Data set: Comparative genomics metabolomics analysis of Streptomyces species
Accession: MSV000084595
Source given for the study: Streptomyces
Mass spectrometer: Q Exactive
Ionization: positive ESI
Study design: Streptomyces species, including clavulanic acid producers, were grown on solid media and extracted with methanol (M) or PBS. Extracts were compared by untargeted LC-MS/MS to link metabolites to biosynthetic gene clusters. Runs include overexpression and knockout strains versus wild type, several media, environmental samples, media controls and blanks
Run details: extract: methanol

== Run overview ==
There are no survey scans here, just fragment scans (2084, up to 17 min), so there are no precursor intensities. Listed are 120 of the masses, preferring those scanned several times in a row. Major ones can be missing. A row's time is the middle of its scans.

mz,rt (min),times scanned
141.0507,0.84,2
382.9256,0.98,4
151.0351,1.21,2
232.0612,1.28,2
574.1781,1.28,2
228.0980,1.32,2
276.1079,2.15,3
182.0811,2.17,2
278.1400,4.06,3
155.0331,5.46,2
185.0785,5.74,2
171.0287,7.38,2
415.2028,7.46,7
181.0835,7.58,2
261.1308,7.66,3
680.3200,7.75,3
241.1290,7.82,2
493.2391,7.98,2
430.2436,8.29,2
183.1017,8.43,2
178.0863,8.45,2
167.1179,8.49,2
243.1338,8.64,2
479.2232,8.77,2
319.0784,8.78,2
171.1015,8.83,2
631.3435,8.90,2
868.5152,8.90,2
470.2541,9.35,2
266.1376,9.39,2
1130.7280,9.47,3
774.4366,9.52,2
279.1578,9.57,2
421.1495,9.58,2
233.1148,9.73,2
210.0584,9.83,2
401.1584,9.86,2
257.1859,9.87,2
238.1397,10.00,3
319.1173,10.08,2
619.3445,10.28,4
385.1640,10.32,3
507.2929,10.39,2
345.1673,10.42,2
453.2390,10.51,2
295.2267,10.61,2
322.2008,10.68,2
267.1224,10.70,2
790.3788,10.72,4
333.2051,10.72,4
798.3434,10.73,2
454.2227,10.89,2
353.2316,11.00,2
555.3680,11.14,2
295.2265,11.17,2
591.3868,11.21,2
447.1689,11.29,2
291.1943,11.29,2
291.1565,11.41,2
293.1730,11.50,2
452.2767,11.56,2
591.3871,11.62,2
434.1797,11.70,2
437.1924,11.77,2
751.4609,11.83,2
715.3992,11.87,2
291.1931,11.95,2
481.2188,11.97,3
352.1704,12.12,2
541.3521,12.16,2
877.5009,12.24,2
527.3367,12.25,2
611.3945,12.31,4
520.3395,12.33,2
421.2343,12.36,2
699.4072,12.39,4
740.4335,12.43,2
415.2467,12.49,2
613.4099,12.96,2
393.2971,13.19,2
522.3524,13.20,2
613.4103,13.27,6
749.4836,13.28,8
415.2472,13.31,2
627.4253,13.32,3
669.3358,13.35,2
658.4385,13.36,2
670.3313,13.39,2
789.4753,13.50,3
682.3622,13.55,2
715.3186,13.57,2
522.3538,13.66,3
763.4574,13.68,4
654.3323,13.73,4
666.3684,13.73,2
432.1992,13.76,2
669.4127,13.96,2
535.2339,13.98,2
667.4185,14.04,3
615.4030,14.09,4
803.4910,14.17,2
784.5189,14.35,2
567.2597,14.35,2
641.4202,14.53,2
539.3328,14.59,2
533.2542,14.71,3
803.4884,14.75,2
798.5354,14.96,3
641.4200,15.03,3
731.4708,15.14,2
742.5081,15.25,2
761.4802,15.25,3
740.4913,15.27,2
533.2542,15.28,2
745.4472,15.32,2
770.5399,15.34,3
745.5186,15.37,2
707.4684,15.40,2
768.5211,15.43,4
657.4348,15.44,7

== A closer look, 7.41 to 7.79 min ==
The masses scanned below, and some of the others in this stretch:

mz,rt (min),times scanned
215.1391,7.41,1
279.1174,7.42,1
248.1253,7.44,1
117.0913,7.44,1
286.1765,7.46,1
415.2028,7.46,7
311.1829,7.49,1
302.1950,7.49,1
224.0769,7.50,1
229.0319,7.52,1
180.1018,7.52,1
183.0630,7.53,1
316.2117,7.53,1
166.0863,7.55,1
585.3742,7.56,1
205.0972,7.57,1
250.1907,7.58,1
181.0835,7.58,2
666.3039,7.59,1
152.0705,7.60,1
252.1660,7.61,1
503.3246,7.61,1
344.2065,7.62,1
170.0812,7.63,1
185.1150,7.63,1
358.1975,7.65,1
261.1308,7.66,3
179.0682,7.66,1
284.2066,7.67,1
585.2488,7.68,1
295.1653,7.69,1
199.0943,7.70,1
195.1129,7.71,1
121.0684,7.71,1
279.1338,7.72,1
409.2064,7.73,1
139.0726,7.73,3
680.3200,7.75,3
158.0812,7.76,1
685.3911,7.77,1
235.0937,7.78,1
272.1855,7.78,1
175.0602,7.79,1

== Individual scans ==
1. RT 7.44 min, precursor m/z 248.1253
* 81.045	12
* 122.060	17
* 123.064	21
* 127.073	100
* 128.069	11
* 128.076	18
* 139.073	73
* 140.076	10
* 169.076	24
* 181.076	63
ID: Small ions: 122.060 C7H8NO+, 81.045 C4H5N2+.

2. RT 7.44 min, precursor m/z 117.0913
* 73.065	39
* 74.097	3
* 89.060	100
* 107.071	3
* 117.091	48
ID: [M+H-H2O]+ of C6H14O3, probably 2-(2-Ethoxyethoxy)ethanol, CCOCCOCCO. (p = 0.75). Class: Organooxygen compounds.
Candidates for C6H14O3 [M+H-H2O]+, with the chance of each: 2-(2-Ethoxyethoxy)ethanol, CCOCCOCCO: 0.75 | none of these: 0.25
Peaks: 73.065 = C4H9O+ | 89.060 = C4H9O2+ | 117.091 = C6H13O2+ (precursor)

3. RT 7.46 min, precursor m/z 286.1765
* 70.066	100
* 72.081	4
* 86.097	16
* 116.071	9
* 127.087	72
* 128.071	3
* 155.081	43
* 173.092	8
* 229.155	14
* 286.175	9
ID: Level 3: related to the [M+H]+ ion of diprotin A, CCC(C)C(N)C(=O)N1CCCC1C(=O)NC(C(=O)O)C(C)CC, with -C4H8 (-56.0626 Da). Ion C13H24N3O4+, neutral C13H23N3O4. The formula is firmer than the structure.
Peaks: 70.066 = C4H8N+ | 72.081 = C4H10N+ | 86.097 = C5H12N+ | 116.071 = C5H10NO2+ | 127.087 = C6H11N2O+ | 155.081 = C7H11N2O2+ | 173.092 = C7H13N2O3+ | 229.155 = C11H21N2O3+ | 286.175 = C13H24N3O4+ (precursor)

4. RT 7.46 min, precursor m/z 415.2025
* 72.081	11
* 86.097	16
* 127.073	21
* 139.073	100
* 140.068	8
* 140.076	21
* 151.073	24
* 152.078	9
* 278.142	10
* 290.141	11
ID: Small ions: 86.097 C5H12N+.

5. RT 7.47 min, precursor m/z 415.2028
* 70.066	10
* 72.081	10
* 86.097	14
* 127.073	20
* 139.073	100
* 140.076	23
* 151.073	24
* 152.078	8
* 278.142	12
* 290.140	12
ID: Small ions: 86.097 C5H12N+, 72.081 C4H10N+, 70.066 C4H8N+.

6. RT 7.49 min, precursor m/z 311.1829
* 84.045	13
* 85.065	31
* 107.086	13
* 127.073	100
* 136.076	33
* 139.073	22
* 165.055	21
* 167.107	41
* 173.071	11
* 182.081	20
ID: Formula candidates: C13H23N6O3+ 0.74. If C13H23N6O3+: assigned product ions: 182.081 C9H12NO3+, 173.071 C10H9N2O+, 165.055 C9H9O3+, 136.076 C8H10NO+, 107.086 C8H11+, 85.065 C5H9O+, 84.045 C4H6NO+.

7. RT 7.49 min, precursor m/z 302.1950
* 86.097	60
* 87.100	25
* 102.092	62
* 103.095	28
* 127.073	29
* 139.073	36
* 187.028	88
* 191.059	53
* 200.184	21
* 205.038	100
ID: Small ions: 102.092 C5H12NO+, 86.097 C5H12N+.

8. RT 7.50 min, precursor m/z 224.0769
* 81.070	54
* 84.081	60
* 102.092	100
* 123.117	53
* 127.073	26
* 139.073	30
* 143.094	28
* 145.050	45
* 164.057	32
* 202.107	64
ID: Mass differences fit C2H4O2 to 164.057. Small ions: 164.057 C6H6N5O+.

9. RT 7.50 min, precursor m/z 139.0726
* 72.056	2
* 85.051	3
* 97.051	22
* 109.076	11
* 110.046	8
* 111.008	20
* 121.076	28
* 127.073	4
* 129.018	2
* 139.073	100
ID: Best ion formula, uncertain: C4H7N6+.

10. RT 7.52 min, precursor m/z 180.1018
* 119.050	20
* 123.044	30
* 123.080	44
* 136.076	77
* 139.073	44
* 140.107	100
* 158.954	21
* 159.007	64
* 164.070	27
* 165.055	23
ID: Ion formula C10H14NO2+; adduct and structure open. (p = 0.98).
Peaks: 119.050 = C8H7O+ | 123.044 = C7H7O2+ | 123.080 = C8H11O+ | 136.076 = C8H10NO+

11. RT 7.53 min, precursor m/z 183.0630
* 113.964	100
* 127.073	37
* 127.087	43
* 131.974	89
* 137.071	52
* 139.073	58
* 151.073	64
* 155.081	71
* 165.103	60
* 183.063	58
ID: Mass differences fit CO2 to 139.073. Small ions: 137.071 C7H9N2O+.

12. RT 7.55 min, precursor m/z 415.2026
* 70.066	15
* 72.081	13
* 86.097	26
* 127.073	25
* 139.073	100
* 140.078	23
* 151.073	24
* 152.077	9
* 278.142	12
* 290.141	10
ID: Small ions: 86.097 C5H12N+, 72.081 C4H10N+, 70.066 C4H8N+.

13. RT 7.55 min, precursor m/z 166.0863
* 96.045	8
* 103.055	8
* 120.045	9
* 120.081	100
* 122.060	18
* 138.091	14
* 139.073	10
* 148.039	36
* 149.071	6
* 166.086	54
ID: Ion C9H12NO2+, likely [M+H]+ of C9H11NO2; structure open. A better scan would help confirm this. (p = 0.85).
Peaks: 96.045 = C5H6NO+ | 103.055 = C8H7+ | 120.045 = C7H6NO+ | 120.081 = C8H10N+ | 122.060 = C7H8NO+ | 138.091 = C8H12NO+ | 166.086 = C9H12NO2+ (precursor)

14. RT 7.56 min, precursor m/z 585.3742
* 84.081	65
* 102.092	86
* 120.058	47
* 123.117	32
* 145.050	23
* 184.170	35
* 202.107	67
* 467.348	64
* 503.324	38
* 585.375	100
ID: Ion C30H53N2O9+, likely [M+H]+ of C30H52N2O9; structure open. A better scan would help confirm this. (p = 0.73).
Candidates for C30H52N2O9 [M+H]+, with the chance of each: CC1(C)CC(O)CC(C)(C)N1CCOC(=O)CCC(=O)OC1CC(C)(C)N(CCOC(=O)CCC(=O)O)C(C)(C)C1 (in silico): 0.12 | none of these: 0.88
Peaks: 84.081 = C5H10N+ | 102.092 = C5H12NO+ | 120.058 = C8H8O+• | 123.117 = C9H15+ | 145.050 = C6H9O4+ | 184.170 = C11H22NO+ | 202.107 = C9H16NO4+ | 467.348 = C26H47N2O5+ | 503.324 = C26H47O9+ | 585.375 = C30H53N2O9+ (precursor)

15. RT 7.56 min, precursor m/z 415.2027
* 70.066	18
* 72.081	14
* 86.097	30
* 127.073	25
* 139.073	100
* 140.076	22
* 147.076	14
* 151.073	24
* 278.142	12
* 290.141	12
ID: Small ions: 147.076 C5H11N2O3+, 86.097 C5H12N+, 72.081 C4H10N+.

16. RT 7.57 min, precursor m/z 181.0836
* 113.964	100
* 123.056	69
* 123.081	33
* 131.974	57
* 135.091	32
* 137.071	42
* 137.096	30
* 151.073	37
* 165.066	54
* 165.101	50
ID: Mass differences fit CH2O to 151.073. Small ions: 137.071 C7H9N2O+, 123.056 C6H7N2O+.

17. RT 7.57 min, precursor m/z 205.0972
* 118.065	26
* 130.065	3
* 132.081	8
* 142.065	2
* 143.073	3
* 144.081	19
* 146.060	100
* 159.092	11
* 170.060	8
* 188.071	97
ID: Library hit: Tryptophan; C11H12N2O2; [M+H]+; NC(Cc1c[nH]c2ccccc12)C(=O)O. The spectrum does not separate it from O=C(O)CNCc1c[nH]c2ccccc12. Belongs to Organoheterocyclic compounds > Indoles and derivatives.
Peaks: 118.065 = C8H8N+ | 130.065 = C9H8N+ | 132.081 = C9H10N+ | 142.065 = C10H8N+ | 144.081 = C10H10N+ | 146.060 = C9H8NO+ | 159.092 = C10H11N2+ | 170.060 = C11H8NO+ | 188.071 = C11H10NO2+

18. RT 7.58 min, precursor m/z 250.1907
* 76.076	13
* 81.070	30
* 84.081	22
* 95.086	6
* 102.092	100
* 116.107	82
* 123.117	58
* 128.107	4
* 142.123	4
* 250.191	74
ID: Formula candidates: C14H24N3O+ 0.24. Small ions: 123.117 C9H15+, 116.107 C6H14NO+, 102.092 C5H12NO+, 95.086 C7H11+, 84.081 C5H10N+, 81.070 C6H9+, 76.076 C3H10NO+.

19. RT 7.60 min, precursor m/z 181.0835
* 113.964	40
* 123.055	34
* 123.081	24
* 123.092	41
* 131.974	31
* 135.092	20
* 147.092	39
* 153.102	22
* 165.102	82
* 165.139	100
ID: Small ions: 135.092 C8H11N2+, 123.092 C7H11N2+, 123.055 C6H7N2O+.

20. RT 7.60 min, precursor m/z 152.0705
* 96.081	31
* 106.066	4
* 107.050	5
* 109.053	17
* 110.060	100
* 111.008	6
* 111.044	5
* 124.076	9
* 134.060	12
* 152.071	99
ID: Ion formula C8H10NO2+; adduct and structure open. (p = 1.00).
Peaks: 96.081 = C6H10N+ | 106.066 = C7H8N+ | 107.050 = C7H7O+ | 109.053 = C6H7NO+• | 110.060 = C6H8NO+ | 111.044 = C6H7O2+ | 124.076 = C7H10NO+ | 134.060 = C8H8NO+ | 152.071 = C8H10NO2+ (precursor)

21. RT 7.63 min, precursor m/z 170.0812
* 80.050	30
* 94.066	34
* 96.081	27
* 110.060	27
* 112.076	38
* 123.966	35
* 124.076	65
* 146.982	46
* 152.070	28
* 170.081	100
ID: Ion C8H12NO3+, likely [M+H]+ of C8H11NO3; structure open. (p = 0.77).
Peaks: 80.050 = C5H6N+ | 94.066 = C6H8N+ | 96.081 = C6H10N+ | 110.060 = C6H8NO+ | 112.076 = C6H10NO+ | 124.076 = C7H10NO+ | 152.070 = C8H10NO2+ | 170.081 = C8H12NO3+ (precursor)

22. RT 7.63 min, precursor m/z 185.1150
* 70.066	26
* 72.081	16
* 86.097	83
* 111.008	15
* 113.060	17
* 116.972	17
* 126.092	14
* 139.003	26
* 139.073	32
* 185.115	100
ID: Mass differences fit C2H6O to 139.073. Small ions: 126.092 C7H12NO+, 113.060 C6H9O2+.

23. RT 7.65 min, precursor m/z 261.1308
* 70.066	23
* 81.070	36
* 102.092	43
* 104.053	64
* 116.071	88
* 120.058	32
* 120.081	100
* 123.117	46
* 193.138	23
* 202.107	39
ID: Small ions: 123.117 C9H15+, 120.081 C8H10N+, 116.071 C5H10NO2+, 102.092 C5H12NO+, 81.070 C6H9+.

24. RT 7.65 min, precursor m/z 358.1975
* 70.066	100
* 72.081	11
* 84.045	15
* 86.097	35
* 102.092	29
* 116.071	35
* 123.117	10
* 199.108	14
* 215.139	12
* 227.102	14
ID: Ion C16H28N3O6+, likely [M+H]+ of C16H27N3O6; structure open. (p = 0.95). Class: Carboxylic acids and derivatives.
Candidates for C16H27N3O6 [M+H]+, with the chance of each: Glu-Leu-Pro, CC(C)CC(NC(=O)C(N)CCC(=O)O)C(=O)N1CCCC1C(=O)O: 0.09 | Ile-Glu-Pro, CCC(C)C(N)C(=O)NC(CCC(=O)O)C(=O)N1CCCC1C(=O)O: 0.05 | Leu-Glu-Pro, CC(C)CC(N)C(=O)NC(CCC(=O)O)C(=O)N1CCCC1C(=O)O: 0.04 | Glu-Ile-Pro, CCC(C)C(NC(=O)C(N)CCC(=O)O)C(=O)N1CCCC1C(=O)O: 0.03 | none of these: 0.79
Peaks: 70.066 = C4H8N+ | 72.081 = C4H10N+ | 84.045 = C4H6NO+ | 86.097 = C5H12N+ | 102.092 = C5H12NO+ | 116.071 = C5H10NO2+ | 123.117 = C9H15+ | 199.108 = C9H15N2O3+ | 215.139 = C10H19N2O3+ | 227.102 = C10H15N2O4+

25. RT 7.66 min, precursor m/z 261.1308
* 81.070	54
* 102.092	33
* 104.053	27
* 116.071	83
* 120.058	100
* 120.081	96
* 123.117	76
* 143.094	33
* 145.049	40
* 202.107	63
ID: Small ions: 123.117 C9H15+, 120.081 C8H10N+, 116.071 C5H10NO2+, 102.092 C5H12NO+, 81.070 C6H9+.

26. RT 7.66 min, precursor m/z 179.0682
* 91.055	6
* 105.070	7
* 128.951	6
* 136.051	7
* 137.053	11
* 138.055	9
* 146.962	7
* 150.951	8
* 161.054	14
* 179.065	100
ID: Small ions: 138.055 C7H8NO2+, 136.051 C6H6N3O+.

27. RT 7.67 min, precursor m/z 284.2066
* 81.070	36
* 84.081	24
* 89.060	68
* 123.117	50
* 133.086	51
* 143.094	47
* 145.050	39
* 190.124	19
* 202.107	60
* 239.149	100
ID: Ion formula C12H30NO6+; adduct and structure open. (p = 0.96). Class: Organooxygen compounds. A better scan would help confirm this.
Peaks: 81.070 = C6H9+ | 89.060 = C4H9O2+ | 123.117 = C9H15+ | 133.086 = C6H13O3+ | 145.050 = C6H9O4+ | 239.149 = C10H23O6+

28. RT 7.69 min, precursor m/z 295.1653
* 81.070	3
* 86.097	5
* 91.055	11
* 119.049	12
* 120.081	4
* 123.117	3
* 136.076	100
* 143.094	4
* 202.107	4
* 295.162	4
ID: H-Tyr-Leu-OH, CC(C)CC(NC(=O)C(N)Cc1ccc(O)cc1)C(=O)O or a close isomer (C15H22N2O4, [M+H]+). (p = 0.92). Class: Carboxylic acids and derivatives.
Candidates for C15H22N2O4 [M+H]+, with the chance of each: H-Tyr-Leu-OH, CC(C)CC(NC(=O)C(N)Cc1ccc(O)cc1)C(=O)O: 0.39 | H-Tyr-Ile-OH, CCC(C)C(NC(=O)C(N)Cc1ccc(O)cc1)C(=O)O: 0.09 | none of these: 0.52
Peaks: 86.097 = C5H12N+ | 91.055 = C7H7+ | 119.049 = C8H7O+ | 136.076 = C8H10NO+

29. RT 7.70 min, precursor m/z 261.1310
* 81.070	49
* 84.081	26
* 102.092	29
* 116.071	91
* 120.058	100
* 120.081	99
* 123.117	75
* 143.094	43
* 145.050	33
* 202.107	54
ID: Small ions: 123.117 C9H15+, 120.081 C8H10N+, 116.071 C5H10NO2+, 102.092 C5H12NO+, 84.081 C5H10N+, 81.070 C6H9+.

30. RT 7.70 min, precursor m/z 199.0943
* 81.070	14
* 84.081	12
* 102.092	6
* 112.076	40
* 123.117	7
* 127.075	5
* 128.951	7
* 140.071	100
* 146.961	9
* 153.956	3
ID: Small ions: 140.071 C7H10NO2+, 127.075 C7H11O2+.

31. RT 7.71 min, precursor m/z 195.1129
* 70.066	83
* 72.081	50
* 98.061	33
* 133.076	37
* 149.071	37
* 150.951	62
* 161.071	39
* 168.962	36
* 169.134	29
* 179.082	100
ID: Best ion formula, uncertain: C10H15N2O2+. A better scan would help confirm this. (p = 0.79).
Peaks: 70.066 = C4H8N+ | 72.081 = C4H10N+ | 98.061 = C5H8NO+ | 133.076 = C8H9N2+ | 149.071 = C8H9N2O+ | 161.071 = C9H9N2O+ | 179.082 = C9H11N2O2+

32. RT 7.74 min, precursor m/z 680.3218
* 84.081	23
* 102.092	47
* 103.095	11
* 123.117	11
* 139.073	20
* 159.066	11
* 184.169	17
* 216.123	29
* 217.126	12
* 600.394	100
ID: Small ions: 159.066 C7H11O4+, 123.117 C9H15+, 102.092 C5H12NO+, 84.081 C5H10N+.

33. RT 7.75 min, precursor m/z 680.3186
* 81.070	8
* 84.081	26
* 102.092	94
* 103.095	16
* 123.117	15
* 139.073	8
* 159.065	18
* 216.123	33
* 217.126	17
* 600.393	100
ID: Small ions: 123.117 C9H15+, 102.092 C5H12NO+, 84.081 C5H10N+, 81.070 C6H9+.

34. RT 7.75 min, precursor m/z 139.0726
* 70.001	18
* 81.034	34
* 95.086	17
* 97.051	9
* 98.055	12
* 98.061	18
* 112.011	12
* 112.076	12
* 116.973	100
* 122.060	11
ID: Best ion formula, uncertain: C4H7N6+. This spectrum alone may not be enough to confirm it. Some main peaks are unassigned, so the spectrum may be mixed.

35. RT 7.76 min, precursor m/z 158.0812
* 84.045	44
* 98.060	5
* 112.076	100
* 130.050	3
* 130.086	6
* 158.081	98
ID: Ion formula C7H12NO3+; adduct and structure open. (p = 1.00). Class: Carboxylic acids and derivatives.
Candidates, with the chance of each: 2-(ethylamino)pentanedioic acid, CCNC(CCC(=O)O)C(=O)O as [M+H-H2O]+: 0.10 | 1-ethyl-5-oxopyrrolidine-2-carboxylic acid, CCN1C(=O)CCC1C(=O)O as [M+H]+: 0.06 | none of these: 0.84
Peaks: 84.045 = C4H6NO+ | 98.060 = C5H8NO+ | 112.076 = C6H10NO+ | 130.086 = C6H12NO2+ | 158.081 = C7H12NO3+ (precursor)

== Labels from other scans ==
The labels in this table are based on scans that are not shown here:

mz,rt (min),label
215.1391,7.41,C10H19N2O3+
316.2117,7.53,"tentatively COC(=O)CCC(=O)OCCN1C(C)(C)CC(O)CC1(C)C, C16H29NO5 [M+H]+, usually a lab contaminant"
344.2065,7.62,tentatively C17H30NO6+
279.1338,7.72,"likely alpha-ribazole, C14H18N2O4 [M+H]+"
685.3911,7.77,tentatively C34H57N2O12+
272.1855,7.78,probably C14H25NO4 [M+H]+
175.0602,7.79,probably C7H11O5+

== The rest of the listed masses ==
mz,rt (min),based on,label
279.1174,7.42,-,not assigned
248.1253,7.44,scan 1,not assigned
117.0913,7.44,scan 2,"likely 2-(2-Ethoxyethoxy)ethanol, C6H14O3 [M+H-H2O]+, usually a lab contaminant"
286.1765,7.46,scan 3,probably C13H23N3O4 [M+H]+
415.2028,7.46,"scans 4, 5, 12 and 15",not assigned
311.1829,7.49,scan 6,not assigned
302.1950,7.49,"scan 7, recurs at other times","not assigned (perhaps background, or a peak's tail)"
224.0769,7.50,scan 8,not assigned
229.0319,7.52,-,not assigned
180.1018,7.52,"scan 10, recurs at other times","C10H14NO2+ (perhaps background, or a peak's tail)"
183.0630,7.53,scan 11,not assigned
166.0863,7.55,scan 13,probably C9H11NO2 [M+H]+
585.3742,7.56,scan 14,probably C30H52N2O9 [M+H]+
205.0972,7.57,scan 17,"putatively Tryptophan or an isomer, C11H12N2O2 [M+H]+"
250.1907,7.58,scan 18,not assigned
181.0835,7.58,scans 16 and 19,not assigned
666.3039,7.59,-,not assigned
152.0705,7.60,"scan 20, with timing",probably [M+H-H2O]+ of the molecule that gives 170.0812 (C8H11NO3)
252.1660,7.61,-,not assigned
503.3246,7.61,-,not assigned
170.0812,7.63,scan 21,probably C8H11NO3 [M+H]+
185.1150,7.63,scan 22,not assigned
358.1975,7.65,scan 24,probably C16H27N3O6 [M+H]+
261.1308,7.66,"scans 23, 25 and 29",not assigned
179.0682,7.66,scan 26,not assigned
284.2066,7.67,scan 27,probably C12H30NO6+
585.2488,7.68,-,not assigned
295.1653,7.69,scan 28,"H-Tyr-Leu-OH or an isomer, C15H22N2O4 [M+H]+"
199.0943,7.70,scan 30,not assigned
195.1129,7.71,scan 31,tentatively C10H15N2O2+
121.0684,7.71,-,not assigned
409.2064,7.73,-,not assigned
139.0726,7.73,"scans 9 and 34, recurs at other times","tentatively C4H7N6+ (perhaps background, or a peak's tail)"
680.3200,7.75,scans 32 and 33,not assigned
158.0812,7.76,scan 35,C7H12NO3+
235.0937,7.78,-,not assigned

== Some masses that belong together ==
- At 7.63 min, 2 masses probably come from one molecule, C8H11NO3: 170.0812 [M+H]+ and 152.0705 [M+H-H2O]+.